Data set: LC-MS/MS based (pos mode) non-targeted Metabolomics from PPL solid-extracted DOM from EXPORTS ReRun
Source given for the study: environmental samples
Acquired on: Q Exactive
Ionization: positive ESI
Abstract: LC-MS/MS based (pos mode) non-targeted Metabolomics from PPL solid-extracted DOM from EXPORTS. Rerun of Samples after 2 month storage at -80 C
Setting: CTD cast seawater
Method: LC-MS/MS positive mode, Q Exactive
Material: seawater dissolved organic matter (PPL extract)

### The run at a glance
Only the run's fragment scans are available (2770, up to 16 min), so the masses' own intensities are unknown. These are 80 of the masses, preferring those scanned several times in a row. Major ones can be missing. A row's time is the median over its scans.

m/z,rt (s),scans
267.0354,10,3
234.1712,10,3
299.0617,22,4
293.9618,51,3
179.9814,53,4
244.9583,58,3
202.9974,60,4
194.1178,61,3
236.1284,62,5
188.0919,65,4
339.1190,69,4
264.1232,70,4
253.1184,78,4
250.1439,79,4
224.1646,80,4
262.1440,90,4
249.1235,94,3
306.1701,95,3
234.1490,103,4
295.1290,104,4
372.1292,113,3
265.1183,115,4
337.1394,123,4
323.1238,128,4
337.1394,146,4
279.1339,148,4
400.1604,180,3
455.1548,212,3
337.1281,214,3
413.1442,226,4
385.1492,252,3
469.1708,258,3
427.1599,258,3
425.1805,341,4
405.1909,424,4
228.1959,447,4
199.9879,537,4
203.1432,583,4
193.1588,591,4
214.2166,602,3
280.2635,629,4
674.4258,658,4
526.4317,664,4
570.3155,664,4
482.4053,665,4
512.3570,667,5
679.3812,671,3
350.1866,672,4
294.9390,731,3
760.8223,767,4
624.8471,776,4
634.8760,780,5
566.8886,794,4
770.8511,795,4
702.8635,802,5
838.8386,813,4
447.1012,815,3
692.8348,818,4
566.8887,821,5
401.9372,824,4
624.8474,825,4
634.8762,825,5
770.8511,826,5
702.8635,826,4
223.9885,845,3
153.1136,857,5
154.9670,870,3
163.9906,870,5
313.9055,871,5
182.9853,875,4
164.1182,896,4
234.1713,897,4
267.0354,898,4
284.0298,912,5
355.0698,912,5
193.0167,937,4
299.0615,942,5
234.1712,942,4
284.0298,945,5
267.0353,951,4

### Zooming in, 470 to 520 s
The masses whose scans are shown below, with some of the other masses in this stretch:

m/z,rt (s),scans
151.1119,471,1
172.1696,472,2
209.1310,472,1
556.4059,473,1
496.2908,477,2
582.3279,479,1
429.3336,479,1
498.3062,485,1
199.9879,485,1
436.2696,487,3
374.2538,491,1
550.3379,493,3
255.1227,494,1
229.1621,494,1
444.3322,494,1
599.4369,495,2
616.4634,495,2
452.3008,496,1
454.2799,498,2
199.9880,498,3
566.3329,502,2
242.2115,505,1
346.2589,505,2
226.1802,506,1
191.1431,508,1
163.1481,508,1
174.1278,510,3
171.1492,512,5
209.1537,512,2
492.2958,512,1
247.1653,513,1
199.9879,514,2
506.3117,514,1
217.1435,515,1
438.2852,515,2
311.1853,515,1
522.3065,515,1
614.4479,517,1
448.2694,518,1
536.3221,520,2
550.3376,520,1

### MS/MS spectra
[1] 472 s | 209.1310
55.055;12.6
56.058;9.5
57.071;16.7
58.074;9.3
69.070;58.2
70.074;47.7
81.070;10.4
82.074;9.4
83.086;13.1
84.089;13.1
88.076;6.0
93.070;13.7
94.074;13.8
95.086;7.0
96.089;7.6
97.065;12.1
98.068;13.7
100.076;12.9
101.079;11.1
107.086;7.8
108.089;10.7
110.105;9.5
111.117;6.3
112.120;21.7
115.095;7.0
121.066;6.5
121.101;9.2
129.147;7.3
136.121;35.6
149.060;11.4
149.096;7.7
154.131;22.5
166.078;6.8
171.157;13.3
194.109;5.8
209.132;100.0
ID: By mass alone: 121.101 C9H13+, 121.066 C8H9O+, 107.086 C8H11+, 95.086 C7H11+, 93.070 C7H9+, 88.076 C4H10NO+, 83.086 C6H11+, 81.070 C6H9+, 69.070 C5H9+, 57.071 C4H9+, 55.055 C4H7+. No confident formula. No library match.

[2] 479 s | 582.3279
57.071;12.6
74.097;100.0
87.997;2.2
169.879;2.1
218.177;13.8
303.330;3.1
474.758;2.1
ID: By mass alone: 74.097 C4H12N+, 57.071 C4H9+. Candidate ion formulas, none certain: C30H48NO10+ 0.45. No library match.

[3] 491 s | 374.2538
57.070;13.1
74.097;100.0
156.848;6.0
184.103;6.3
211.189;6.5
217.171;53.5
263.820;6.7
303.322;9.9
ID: Tentative composition C19H36NO6+. This scan alone may not settle the call. Confidence 0.70.
Annotated peaks:
- 57.070 C4H9+
- 74.097 C4H12N+

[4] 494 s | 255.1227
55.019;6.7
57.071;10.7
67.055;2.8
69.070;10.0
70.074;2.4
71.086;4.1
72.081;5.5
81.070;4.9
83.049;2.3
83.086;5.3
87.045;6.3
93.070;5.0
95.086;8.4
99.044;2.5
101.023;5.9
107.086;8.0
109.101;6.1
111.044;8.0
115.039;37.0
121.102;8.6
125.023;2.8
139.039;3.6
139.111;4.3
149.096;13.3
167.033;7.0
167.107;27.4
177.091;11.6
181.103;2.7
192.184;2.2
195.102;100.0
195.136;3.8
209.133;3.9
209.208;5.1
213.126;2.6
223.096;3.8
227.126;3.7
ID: Likely formula C13H18O5 ([M+H]+, ion C13H19O5+). Confidence 0.85.
Annotated peaks:
- 55.019 C3H3O+
- 57.071 C4H9+ (loss of C9H10O5)
- 69.070 C5H9+ (loss of C8H10O5)
- 71.086 C5H11+ (loss of C8H8O5)
- 81.070 C6H9+ (loss of C7H10O5)
- 83.086 C6H11+ (loss of C7H8O5)
- 87.045 C4H7O2+ (loss of C9H12O3)
- 93.070 C7H9+ (loss of C6H10O5)
- 95.086 C7H11+ (loss of C6H8O5)
- 101.023 C4H5O3+ (loss of C9H14O2)
- 107.086 C8H11+ (loss of C5H8O5)
- 109.101 C8H13+ (loss of C5H6O5)
- 111.044 C6H7O2+ (loss of C7H12O3)
- 115.039 C5H7O3+ (loss of C8H12O2)
- 121.102 C9H13+ (loss of C4H6O5)
- 139.111 C9H15O+ (loss of C4H4O4)
- 149.096 C10H13O+ (loss of C3H6O4)
- 167.033 C8H7O4+ (loss of C5H12O)
- 167.107 C10H15O2+ (loss of C3H4O3)
- 177.091 C11H13O2+ (loss of C2H6O3)
- 195.102 C11H15O3+ (loss of C2H4O2)

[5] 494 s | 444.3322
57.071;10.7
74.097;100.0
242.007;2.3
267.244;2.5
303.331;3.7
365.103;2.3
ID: Candidate ion formulas, none certain: C24H46NO6+ 0.57. Assuming C24H46NO6+: peaks explained: 74.097 C4H12N+, 57.071 C4H9+. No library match.

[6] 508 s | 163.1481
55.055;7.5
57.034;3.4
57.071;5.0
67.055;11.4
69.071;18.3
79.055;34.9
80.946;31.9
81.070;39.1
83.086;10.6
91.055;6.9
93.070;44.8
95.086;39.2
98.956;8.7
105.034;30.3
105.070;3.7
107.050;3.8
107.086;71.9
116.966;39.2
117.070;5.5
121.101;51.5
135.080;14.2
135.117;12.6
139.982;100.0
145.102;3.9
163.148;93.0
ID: Ion formula C12H19+; adduct and structure open. Confidence 0.96.
Annotated peaks:
- 55.055 C4H7+ (loss of C8H12)
- 57.071 C4H9+ (loss of C8H10)
- 67.055 C5H7+ (loss of C7H12)
- 69.071 C5H9+ (loss of C7H10)
- 79.055 C6H7+ (loss of C6H12)
- 81.070 C6H9+ (loss of C6H10)
- 83.086 C6H11+ (loss of C6H8)
- 91.055 C7H7+ (loss of C5H12)
- 93.070 C7H9+ (loss of C5H10)
- 95.086 C7H11+ (loss of C5H8)
- 107.086 C8H11+ (loss of C4H8)
- 121.101 C9H13+ (loss of C3H6)
- 135.117 C10H15+ (loss of C2H4)
- 163.148 C12H19+ (precursor)

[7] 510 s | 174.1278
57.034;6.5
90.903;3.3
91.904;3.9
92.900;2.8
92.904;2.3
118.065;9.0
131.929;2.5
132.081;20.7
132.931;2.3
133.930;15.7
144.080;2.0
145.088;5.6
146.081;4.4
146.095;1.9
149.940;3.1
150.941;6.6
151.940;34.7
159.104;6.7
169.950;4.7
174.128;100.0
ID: Ion formula C12H16N+; adduct and structure open.

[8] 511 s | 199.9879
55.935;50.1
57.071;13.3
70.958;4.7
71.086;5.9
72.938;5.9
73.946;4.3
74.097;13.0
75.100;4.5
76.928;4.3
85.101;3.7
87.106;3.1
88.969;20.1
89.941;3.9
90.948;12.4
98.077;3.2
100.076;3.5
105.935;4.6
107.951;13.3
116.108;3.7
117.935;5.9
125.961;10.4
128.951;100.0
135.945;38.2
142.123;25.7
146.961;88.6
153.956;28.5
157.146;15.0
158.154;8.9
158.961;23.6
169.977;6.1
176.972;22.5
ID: Likely inorganic or metal-containing ion. Confidence 0.80.

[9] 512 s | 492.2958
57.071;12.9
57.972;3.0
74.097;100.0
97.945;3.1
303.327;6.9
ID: Candidate ion formulas, none certain: C27H42NO7+ 0.63. Assuming C27H42NO7+: assigned product ions: 74.097 C4H12N+, 57.071 C4H9+. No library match.

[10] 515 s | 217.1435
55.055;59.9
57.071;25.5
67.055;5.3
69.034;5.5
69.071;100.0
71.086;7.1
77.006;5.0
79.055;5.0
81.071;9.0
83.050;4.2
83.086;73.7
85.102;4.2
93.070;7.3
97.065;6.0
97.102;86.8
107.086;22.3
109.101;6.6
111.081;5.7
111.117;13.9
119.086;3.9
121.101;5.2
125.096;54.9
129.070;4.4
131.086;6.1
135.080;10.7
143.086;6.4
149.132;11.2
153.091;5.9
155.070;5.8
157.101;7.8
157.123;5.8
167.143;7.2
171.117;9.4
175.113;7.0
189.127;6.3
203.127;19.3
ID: Likely formula C11H20O4 ([M+H]+, ion C11H21O4+). Confidence 0.95.
Candidates for C11H20O4 [M+H]+, with the chance of each:
- Dimethyl azelate, COC(=O)CCCCCCCC(=O)OC (16%)
- azelaic acid monoethyl ester, CCOC(=O)CCCCCCCC(=O)O (7%)
- 10-Methoxy-10-oxodecanoic acid, COC(=O)CCCCCCCCC(=O)O (6%)
- something else (71%)
Annotated peaks:
- 55.055 C4H7+ (loss of C7H14O4)
- 57.071 C4H9+ (loss of C7H12O4)
- 67.055 C5H7+ (loss of C6H14O4)
- 69.034 C4H5O+ (loss of C7H16O3)
- 69.071 C5H9+ (loss of C6H12O4)
- 71.086 C5H11+ (loss of C6H10O4)
- 79.055 C6H7+
- 81.071 C6H9+ (loss of C5H12O4)
- 83.050 C5H7O+ (loss of C6H14O3)
- 83.086 C6H11+ (loss of C5H10O4)
- 85.102 C6H13+ (loss of C5H8O4)
- 93.070 C7H9+
- 97.065 C6H9O+ (loss of C5H12O3)
- 97.102 C7H13+ (loss of C4H8O4)
- 107.086 C8H11+
- 109.101 C8H13+ (loss of C3H8O4)
- 111.081 C7H11O+ (loss of C4H10O3)
- 111.117 C8H15+ (loss of C3H6O4)
- 121.101 C9H13+
- 125.096 C8H13O+ (loss of C3H8O3)
- 129.070 C10H9+
- 131.086 C10H11+
- 135.080 C9H11O+
- 153.091 C9H13O2+
- 155.070 C8H11O3+
- 157.123 C9H17O2+ (loss of C2H4O2)

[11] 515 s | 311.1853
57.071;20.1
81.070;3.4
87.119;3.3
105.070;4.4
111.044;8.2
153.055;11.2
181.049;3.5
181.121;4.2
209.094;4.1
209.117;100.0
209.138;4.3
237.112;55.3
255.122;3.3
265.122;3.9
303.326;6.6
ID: Ion formula C17H27O5+; adduct and structure open. This scan alone may not settle the call.

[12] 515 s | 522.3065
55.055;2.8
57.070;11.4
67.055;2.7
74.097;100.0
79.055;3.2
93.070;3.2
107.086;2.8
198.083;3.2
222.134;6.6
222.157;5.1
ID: Tentative composition C28H44NO8+. Confidence 0.53.
Annotated peaks:
- 57.070 C4H9+
- 74.097 C4H12N+
- 222.134 C9H20NO5+

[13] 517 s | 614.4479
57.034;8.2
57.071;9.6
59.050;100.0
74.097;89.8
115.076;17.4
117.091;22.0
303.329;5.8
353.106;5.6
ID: Tentative composition C30H64NO11+. Confidence 0.68. Class: Organooxygen compounds.
Annotated peaks:
- 57.034 C3H5O+
- 57.071 C4H9+
- 59.050 C3H7O+
- 115.076 C6H11O2+
- 117.091 C6H13O2+

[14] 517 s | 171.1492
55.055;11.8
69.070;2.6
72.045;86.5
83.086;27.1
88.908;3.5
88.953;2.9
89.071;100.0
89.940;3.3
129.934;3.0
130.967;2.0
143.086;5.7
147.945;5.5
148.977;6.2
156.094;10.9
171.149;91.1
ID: Likely formula C9H18N2O ([M+H]+, ion C9H19N2O+). Confidence 0.89.
Candidates for C9H18N2O [M+H]+, with the chance of each:
- 3-Cyclohexyl-1,1-dimethylurea, CN(C)C(=O)NC1CCCCC1 (14%)
- something else (86%)
Annotated peaks:
- 55.055 C4H7+ (loss of C5H12N2O)
- 72.045 C3H6NO+ (loss of C6H13N)
- 83.086 C6H11+ (loss of C3H8N2O)
- 89.071 C3H9N2O+ (loss of C6H10)
- 171.149 C9H19N2O+ (precursor)

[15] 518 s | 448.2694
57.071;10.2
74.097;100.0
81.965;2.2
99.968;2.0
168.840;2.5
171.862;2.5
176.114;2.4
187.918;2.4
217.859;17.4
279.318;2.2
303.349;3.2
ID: By mass alone: 74.097 C4H12N+, 57.071 C4H9+. Candidate ion formulas, none certain: C25H38NO6+ 0.40. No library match.

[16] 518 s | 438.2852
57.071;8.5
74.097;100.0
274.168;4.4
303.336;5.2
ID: Tentative composition C24H40NO6+. This scan alone may not settle the call. Confidence 0.77.
Annotated peaks:
- 57.071 C4H9+
- 74.097 C4H12N+

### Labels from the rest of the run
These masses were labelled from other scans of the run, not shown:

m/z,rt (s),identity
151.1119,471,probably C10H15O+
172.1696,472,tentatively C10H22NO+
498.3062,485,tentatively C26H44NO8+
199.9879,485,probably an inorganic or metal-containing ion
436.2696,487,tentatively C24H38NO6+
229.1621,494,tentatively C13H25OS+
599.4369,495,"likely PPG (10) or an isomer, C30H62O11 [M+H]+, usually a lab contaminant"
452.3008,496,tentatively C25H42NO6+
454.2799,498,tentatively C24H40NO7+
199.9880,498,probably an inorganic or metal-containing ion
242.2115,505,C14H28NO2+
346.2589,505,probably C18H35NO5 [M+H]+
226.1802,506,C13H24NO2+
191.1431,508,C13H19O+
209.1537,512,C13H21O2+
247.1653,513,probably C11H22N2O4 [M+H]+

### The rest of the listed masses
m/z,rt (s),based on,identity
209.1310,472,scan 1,not assigned
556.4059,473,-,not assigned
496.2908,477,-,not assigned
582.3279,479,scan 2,not assigned
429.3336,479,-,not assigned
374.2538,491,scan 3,tentatively C19H36NO6+
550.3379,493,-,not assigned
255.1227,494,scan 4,probably C13H18O5 [M+H]+
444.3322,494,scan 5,not assigned
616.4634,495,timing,"probably [M+NH4]+ of the molecule that gives 599.4369 (likely PPG (10) or an isomer), usually a lab contaminant"
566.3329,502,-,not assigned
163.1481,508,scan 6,C12H19+
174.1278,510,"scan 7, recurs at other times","probably C12H16N+ (perhaps background, or a peak's tail)"
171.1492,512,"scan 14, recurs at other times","probably C9H18N2O [M+H]+ (perhaps background, or a peak's tail)"
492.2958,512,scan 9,not assigned
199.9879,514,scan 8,probably an inorganic or metal-containing ion
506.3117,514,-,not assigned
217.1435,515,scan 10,probably C11H20O4 [M+H]+
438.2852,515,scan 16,tentatively C24H40NO6+
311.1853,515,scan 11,probably C17H27O5+
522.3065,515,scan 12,tentatively C28H44NO8+
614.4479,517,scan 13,tentatively C30H64NO11+
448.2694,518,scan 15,not assigned
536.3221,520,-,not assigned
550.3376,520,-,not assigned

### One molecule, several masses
- At 495 s, 2 masses probably come from one molecule, likely PPG (10) or an isomer (C30H62O11), usually a lab contaminant: 599.4369 [M+H]+ and 616.4634 [M+NH4]+.